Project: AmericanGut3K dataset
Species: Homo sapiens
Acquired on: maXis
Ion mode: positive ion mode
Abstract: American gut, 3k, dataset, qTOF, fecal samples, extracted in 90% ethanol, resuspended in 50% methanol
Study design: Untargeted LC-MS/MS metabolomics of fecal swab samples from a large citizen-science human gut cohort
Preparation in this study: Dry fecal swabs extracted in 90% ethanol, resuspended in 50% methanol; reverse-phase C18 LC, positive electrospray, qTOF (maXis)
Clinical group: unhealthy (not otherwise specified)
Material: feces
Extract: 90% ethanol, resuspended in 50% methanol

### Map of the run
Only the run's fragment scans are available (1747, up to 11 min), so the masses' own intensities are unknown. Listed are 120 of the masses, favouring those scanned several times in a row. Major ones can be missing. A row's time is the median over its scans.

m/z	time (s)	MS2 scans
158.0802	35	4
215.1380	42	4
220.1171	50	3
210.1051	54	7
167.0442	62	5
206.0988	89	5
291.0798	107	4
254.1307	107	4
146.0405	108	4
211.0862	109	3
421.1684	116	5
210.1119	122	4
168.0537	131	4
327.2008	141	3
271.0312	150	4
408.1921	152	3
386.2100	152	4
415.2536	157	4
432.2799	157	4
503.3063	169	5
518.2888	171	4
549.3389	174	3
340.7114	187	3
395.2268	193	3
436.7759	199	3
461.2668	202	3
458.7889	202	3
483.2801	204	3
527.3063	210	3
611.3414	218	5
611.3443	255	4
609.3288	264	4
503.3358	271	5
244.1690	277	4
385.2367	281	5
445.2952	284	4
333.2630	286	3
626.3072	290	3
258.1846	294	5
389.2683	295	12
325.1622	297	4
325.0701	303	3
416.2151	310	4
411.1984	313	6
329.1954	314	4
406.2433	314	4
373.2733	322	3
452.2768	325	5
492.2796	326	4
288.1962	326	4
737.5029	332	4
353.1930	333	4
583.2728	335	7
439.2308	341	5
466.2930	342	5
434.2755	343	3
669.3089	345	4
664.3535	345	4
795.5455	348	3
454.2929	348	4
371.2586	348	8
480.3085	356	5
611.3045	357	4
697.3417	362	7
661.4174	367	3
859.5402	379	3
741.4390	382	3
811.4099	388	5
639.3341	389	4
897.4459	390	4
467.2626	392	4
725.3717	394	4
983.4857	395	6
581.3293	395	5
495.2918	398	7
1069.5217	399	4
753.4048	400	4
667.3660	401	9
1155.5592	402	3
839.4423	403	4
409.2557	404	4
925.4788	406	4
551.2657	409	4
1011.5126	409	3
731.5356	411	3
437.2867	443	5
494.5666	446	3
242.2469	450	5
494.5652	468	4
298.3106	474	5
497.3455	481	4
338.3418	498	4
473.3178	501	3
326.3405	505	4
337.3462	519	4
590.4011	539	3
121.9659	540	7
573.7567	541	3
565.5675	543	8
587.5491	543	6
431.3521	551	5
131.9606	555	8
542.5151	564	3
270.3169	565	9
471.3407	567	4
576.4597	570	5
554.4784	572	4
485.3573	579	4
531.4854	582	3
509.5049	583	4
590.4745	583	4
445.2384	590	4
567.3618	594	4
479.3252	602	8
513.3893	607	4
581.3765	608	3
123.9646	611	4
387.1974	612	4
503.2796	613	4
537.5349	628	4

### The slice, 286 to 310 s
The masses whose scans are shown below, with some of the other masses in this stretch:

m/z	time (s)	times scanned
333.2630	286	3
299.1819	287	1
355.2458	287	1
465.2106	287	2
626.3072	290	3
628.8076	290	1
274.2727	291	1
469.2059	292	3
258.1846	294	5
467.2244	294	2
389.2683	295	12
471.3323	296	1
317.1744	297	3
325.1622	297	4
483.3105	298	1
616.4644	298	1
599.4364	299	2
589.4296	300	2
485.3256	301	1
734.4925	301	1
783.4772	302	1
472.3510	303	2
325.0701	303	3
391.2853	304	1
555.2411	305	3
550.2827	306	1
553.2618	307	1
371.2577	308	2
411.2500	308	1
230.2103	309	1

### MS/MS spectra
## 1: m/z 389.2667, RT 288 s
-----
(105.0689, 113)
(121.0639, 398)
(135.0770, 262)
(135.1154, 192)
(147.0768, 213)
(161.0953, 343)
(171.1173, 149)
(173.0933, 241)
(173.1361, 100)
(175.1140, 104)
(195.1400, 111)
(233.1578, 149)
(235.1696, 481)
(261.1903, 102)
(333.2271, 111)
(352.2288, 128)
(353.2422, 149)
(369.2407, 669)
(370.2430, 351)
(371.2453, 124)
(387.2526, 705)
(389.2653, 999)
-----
Ion formula C24H37O4+; adduct and structure open. A better scan would help confirm this.

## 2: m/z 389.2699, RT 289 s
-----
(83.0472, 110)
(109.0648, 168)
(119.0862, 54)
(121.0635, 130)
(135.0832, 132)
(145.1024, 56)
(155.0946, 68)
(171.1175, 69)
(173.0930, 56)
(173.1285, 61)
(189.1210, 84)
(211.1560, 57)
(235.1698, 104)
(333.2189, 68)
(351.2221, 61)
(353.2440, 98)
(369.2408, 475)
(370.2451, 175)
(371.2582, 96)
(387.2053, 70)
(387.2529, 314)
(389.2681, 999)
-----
Tentative composition C24H37O4+.

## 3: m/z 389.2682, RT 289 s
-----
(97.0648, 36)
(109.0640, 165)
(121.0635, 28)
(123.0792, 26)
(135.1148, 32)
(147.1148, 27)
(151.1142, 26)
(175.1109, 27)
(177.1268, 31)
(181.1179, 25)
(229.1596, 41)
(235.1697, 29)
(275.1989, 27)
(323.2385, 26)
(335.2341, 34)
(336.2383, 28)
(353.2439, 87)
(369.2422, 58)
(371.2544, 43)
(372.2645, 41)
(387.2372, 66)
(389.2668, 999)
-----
C24H37O4+; most likely C24H36O4 as [M+H]+. No structure assigned.

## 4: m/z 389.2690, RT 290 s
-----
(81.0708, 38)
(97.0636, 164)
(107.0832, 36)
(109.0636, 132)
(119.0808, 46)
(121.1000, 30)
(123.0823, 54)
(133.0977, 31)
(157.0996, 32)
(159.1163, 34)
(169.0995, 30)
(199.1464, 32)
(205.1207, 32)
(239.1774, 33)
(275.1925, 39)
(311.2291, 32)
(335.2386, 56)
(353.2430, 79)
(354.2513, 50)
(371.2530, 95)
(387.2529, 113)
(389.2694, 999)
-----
Ion formula C24H37O4+; adduct and structure open. A better scan would help confirm this.

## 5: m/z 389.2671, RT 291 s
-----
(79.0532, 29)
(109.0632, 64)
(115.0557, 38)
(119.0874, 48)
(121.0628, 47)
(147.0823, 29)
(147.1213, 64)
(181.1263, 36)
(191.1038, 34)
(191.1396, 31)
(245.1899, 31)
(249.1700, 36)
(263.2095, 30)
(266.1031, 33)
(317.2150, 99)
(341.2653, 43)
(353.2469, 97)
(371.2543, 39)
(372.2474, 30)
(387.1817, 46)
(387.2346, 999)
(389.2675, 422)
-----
Ion formula C24H37O4+; adduct and structure open. A better scan would help confirm this. Much of the strong signal is not assigned to this ion.

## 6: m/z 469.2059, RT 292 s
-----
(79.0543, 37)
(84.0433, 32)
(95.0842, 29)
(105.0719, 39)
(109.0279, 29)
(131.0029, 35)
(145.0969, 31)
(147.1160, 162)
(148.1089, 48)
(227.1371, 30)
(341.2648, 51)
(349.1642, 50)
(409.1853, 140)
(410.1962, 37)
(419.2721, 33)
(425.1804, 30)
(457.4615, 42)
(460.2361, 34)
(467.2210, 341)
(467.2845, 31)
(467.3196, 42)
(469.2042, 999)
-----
Tentative composition C21H34NaO10+. A better scan would help confirm this.

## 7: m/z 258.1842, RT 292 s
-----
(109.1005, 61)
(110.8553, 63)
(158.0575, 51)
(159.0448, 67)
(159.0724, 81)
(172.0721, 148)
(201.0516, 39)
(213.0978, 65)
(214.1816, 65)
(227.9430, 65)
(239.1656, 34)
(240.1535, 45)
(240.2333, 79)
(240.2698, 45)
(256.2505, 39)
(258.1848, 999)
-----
Tentative composition C17H24NO+. A better scan would help confirm this.

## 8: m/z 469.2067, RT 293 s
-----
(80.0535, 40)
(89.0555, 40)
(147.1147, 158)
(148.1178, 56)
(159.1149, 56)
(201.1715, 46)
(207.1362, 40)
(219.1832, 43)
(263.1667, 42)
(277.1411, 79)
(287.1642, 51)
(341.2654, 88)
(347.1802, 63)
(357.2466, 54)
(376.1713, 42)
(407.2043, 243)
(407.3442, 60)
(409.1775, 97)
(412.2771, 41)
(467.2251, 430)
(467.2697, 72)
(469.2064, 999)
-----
Tentative composition C21H34NaO10+. A better scan would help confirm this.

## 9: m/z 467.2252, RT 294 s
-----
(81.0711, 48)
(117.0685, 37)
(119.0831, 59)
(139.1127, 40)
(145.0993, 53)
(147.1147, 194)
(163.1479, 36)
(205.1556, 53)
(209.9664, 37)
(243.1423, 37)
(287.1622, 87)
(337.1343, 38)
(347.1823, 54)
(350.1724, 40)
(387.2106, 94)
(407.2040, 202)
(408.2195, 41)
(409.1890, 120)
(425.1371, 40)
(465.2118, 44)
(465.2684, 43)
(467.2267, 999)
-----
Tentative composition C22H36NaO9+. A better scan would help confirm this.

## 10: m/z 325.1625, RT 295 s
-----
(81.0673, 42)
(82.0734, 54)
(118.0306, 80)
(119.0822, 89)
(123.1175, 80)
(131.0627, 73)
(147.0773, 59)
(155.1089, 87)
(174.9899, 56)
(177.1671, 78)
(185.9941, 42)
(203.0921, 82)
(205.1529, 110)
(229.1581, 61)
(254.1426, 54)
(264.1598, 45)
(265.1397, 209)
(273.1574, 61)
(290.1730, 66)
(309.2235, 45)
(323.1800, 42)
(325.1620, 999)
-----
Tentative composition C15H26NaO6+. A better scan would help confirm this.

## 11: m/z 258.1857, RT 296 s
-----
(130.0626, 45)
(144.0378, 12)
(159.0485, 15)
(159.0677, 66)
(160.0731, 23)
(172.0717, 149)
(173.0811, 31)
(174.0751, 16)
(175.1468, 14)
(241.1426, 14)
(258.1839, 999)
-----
Ion formula C17H24NO+; adduct and structure open. A better scan would help confirm this.

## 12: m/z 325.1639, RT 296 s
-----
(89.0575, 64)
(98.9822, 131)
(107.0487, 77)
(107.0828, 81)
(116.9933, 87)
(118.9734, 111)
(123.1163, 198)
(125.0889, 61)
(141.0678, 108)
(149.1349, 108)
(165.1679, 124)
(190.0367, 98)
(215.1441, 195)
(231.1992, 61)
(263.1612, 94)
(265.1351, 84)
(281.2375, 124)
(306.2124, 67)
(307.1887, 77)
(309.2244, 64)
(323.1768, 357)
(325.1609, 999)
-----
Tentative composition C15H26NaO6+. A better scan would help confirm this.

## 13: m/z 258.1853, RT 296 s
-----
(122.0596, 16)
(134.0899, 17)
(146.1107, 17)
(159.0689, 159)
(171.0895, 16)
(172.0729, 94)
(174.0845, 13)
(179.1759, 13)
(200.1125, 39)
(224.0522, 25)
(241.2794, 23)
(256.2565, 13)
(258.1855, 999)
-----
C17H24NO+; most likely C17H23NO as [M+H]+. No structure assigned.

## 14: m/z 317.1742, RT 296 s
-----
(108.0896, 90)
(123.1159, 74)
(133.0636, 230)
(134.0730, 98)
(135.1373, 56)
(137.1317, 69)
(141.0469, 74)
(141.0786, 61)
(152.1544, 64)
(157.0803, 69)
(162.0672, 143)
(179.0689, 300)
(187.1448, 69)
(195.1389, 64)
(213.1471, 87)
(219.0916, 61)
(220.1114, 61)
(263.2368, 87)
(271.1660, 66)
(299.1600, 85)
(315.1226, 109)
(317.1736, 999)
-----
Tentative composition C19H25O4+.

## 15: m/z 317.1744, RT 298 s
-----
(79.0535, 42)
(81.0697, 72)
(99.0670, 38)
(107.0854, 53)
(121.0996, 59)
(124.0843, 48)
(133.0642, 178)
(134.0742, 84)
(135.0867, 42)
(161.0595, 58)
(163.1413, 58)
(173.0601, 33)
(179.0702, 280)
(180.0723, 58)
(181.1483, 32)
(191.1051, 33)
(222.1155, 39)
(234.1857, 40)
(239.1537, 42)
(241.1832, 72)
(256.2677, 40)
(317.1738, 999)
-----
Ion formula C19H25O4+; adduct and structure open. Estimated probability 0.93.
Fragment ions: 79.0535 = C6H7+; 81.0697 = C6H9+; 107.0854 = C8H11+; 133.0642 = C9H9O+; 161.0595 = C10H9O2+; 173.0601 = C11H9O2+; 179.0702 = C10H11O3+; 191.1051 = C12H15O2+; 317.1738 = precursor
Chance of each structure: CCCc1cc2c(c(O)c1C(=O)O)C1C=CCCC1C(C)(C)O2 as [M+H]+ 9%; CC(C)(C(=O)O)c1cc(O)c2c(c1)OC(C)(C)C1CCC(O)CC21 as [M+H-H2O]+ 8%; COC(=O)COc1cccc2c1CC1(C)CCC(C=O)C1(C)C2 as [M+H]+ 7%; something else 76%

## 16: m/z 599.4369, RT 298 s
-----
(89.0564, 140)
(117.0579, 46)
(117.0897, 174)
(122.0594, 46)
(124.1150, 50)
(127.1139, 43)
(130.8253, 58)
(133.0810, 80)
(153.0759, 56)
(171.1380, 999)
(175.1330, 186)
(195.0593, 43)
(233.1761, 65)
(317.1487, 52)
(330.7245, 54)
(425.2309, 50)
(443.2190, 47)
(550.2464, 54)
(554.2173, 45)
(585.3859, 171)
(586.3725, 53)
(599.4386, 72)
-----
Tentative composition C30H63O11+. Estimated probability 0.58.
Fragment ions: 117.0897 = C6H13O2+; 153.0759 = C5H13O5+; 171.1380 = C10H19O2+; 175.1330 = C9H19O3+; 599.4386 = precursor
Chance of each structure for C30H62O11 [M+H]+: PPG (10), CC(O)COC(C)COC(C)COC(C)COC(C)COC(C)COC(C)COC(C)COC(C)COC(C)CO 20%; CC(O)COC(C)COC(C)COC(C)COC(C)COCC(C)OCC(C)OCC(C)OCC(C)OCC(C)O 4%; CCCCCCCCCCOCCOCCOCCOCCOCCOCCOCCOCCOCCOCCO 3%; something else 73%

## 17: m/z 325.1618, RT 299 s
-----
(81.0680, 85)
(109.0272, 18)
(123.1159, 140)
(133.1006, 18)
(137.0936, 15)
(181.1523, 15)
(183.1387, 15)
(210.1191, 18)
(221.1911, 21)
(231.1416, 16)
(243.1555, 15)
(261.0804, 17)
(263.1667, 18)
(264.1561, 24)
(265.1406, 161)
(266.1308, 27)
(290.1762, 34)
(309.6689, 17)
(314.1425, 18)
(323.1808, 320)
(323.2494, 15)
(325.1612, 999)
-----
Tentative composition C15H26NaO6+. A better scan would help confirm this. Estimated probability 0.80.
Fragment ions: 109.0272 = C6H5O2+; 123.1159 = C9H15+; 133.1006 = C10H13+; 137.0936 = C7H14NaO+; 183.1387 = C11H19O2+; 243.1555 = C11H24NaO4+; 265.1406 = C13H22NaO4+; 325.1612 = precursor

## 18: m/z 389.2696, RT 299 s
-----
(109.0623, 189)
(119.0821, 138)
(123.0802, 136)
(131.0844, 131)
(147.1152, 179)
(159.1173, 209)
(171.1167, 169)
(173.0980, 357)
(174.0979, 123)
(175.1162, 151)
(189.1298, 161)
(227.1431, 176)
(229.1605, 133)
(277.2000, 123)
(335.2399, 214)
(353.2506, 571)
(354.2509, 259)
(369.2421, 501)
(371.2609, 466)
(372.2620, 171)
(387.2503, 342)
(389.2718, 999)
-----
Fragments with one fitting formula: 171.1167 C13H15+, 159.1173 C12H15+. No confident formula. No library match.

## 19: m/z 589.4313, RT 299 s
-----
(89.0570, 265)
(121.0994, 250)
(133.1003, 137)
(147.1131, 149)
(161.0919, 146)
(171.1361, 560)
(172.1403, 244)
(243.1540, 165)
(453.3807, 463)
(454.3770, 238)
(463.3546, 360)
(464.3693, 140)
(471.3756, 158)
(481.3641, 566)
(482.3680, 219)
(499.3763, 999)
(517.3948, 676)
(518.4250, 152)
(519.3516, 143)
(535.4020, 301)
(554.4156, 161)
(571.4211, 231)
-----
Losses from the precursor: H2O to 571.4211. Fragments with one fitting formula: 133.1003 C10H13+. No confident formula. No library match.

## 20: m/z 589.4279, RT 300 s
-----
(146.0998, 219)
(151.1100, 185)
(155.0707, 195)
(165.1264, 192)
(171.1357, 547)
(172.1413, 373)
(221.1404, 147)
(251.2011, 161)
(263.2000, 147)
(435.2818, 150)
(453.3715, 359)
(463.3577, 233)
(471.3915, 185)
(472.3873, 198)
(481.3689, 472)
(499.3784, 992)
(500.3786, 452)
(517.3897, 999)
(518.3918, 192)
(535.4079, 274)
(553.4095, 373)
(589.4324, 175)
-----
Fragments with one fitting formula: 155.0707 C8H11O3+. No confident formula. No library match.

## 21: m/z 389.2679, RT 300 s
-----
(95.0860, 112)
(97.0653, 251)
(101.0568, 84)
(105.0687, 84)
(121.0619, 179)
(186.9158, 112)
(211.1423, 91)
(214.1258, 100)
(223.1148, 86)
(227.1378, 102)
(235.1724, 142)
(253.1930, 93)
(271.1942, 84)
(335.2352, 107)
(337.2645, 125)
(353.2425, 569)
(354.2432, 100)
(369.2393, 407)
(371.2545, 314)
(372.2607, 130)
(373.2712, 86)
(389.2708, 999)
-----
Losses from the precursor: 3 H2O to 335.2352. Fragments with one fitting formula: 97.0653 C6H9O+, 95.0860 C7H11+. No confident formula. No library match.

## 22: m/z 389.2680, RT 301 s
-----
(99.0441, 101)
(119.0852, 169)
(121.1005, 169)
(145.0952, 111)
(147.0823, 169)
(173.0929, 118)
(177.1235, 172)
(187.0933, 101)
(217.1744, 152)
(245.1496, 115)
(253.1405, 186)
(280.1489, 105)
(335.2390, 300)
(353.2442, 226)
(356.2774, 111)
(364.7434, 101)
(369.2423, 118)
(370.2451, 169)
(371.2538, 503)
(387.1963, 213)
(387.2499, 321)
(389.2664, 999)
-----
Ion formula C24H37O4+; adduct and structure open. A better scan would help confirm this.

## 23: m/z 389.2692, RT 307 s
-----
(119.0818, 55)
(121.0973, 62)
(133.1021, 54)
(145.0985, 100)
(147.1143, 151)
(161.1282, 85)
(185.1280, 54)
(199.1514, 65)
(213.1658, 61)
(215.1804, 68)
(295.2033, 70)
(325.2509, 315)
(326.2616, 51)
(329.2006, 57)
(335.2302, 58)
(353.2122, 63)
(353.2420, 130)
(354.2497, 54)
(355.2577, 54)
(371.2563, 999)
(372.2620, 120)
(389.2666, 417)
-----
Ion formula C24H37O4+; adduct and structure open. A better scan would help confirm this. Estimated probability 0.97.
Fragment ions: 295.2033 = C21H27O+; 325.2509 = C23H33O+; 371.2563 = C24H35O3+; 389.2666 = precursor
Chance of each structure for C24H36O4 [M+H]+: 3,12-Diketocholanic acid, CC(CCC(=O)O)C1CCC2C3CCC4CC(=O)CCC4(C)C3CC(=O)C12C 19%; 3alpha-Hydroxy-12-oxo-5beta-chol-7-en-24-oic Acid, CC(CCC(=O)O)C1CCC2C3=CCC4CC(O)CCC4(C)C3CC(=O)C21C 3%; something else 78%

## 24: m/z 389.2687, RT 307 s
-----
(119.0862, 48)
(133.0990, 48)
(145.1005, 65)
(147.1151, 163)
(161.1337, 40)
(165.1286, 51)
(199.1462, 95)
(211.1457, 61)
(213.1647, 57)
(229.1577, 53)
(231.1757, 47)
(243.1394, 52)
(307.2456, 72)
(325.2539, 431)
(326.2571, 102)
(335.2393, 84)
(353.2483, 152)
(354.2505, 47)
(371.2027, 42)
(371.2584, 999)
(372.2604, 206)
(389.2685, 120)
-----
[M+H]+ of C24H36O4; best candidate, uncertain: 3,12-Diketocholanic acid, CC(CCC(=O)O)C1CCC2C3CCC4CC(=O)CCC4(C)C3CC(=O)C12C. Estimated probability 0.52. Likely class: Steroids and steroid derivatives. A better scan would help confirm this.
Fragment ions: 119.0862 = C9H11+; 145.1005 = C11H13+; 213.1647 = C16H21+; 229.1577 = C16H21O+; 325.2539 = C23H33O+; 353.2483 = C24H33O2+; 371.2584 = C24H35O3+; 389.2685 = precursor
Chance of each structure for C24H36O4 [M+H]+: 3,12-Diketocholanic acid, CC(CCC(=O)O)C1CCC2C3CCC4CC(=O)CCC4(C)C3CC(=O)C12C 52%; 3,11-Dioxo-5beta-cholan-24-oic Acid, CC(CCC(=O)O)C1CCC2C3CCC4CC(=O)CCC4(C)C3C(=O)CC12C 3%; 7,12-Dioxo-5beta-cholan-24-oic acid, CC(CCC(=O)O)C1CCC2C3C(=O)CC4CCCCC4(C)C3CC(=O)C12C 3%; something else 42%

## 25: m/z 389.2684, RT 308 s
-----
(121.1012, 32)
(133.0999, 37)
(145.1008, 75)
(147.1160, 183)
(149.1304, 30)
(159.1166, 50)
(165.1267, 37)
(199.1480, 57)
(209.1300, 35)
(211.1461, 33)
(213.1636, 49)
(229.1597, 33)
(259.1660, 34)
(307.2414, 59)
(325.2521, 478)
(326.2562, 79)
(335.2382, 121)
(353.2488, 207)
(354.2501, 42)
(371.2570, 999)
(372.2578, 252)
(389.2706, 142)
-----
Tentatively 3,12-Diketocholanic acid, CC(CCC(=O)O)C1CCC2C3CCC4CC(=O)CCC4(C)C3CC(=O)C12C or a related isomer (C24H36O4, [M+H]+). Estimated probability 0.51. Likely class: Steroids and steroid derivatives.
Fragment ions: 145.1008 = C11H13+; 147.1160 = C11H15+; 159.1166 = C12H15+; 199.1480 = C15H19+; 213.1636 = C16H21+; 307.2414 = C23H31+; 325.2521 = C23H33O+; 335.2382 = C24H31O+; 353.2488 = C24H33O2+; 371.2570 = C24H35O3+; 389.2706 = precursor
Chance of each structure for C24H36O4 [M+H]+: 3,12-Diketocholanic acid, CC(CCC(=O)O)C1CCC2C3CCC4CC(=O)CCC4(C)C3CC(=O)C12C 32%; 7,12-Dioxo-5beta-cholan-24-oic acid, CC(CCC(=O)O)C1CCC2C3C(=O)CC4CCCCC4(C)C3CC(=O)C12C 5%; something else 63%

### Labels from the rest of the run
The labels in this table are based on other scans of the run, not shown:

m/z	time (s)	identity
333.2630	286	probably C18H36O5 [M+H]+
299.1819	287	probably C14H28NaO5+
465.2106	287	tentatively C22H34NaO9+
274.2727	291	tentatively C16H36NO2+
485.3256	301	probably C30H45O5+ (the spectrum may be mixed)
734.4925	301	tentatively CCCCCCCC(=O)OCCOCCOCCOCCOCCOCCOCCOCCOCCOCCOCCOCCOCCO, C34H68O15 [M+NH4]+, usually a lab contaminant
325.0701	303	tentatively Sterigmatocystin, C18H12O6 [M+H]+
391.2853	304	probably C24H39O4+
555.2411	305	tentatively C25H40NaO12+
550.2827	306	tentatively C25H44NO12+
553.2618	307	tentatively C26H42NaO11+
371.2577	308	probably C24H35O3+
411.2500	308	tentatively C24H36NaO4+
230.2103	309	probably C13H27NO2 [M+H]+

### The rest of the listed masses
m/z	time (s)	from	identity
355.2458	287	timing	probably [M+Na]+ of the molecule that gives 333.2630 (C18H36O5)
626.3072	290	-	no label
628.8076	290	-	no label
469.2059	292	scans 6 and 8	tentatively C21H34NaO10+
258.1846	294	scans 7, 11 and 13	probably C17H23NO [M+H]+
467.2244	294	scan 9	tentatively C22H36NaO9+
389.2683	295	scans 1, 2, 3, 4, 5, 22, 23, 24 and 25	tentatively 3,12-Diketocholanic acid, C24H36O4 [M+H]+
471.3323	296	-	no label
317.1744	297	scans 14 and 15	tentatively C19H25O4+
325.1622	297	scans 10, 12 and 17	tentatively C15H26NaO6+
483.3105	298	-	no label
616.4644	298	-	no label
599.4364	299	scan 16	tentatively C30H63O11+
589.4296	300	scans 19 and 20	no label
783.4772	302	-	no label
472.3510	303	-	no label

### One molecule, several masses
- At 286 s, 2 masses probably come from one molecule, C18H36O5: 333.2630 [M+H]+ and 355.2458 [M+Na]+.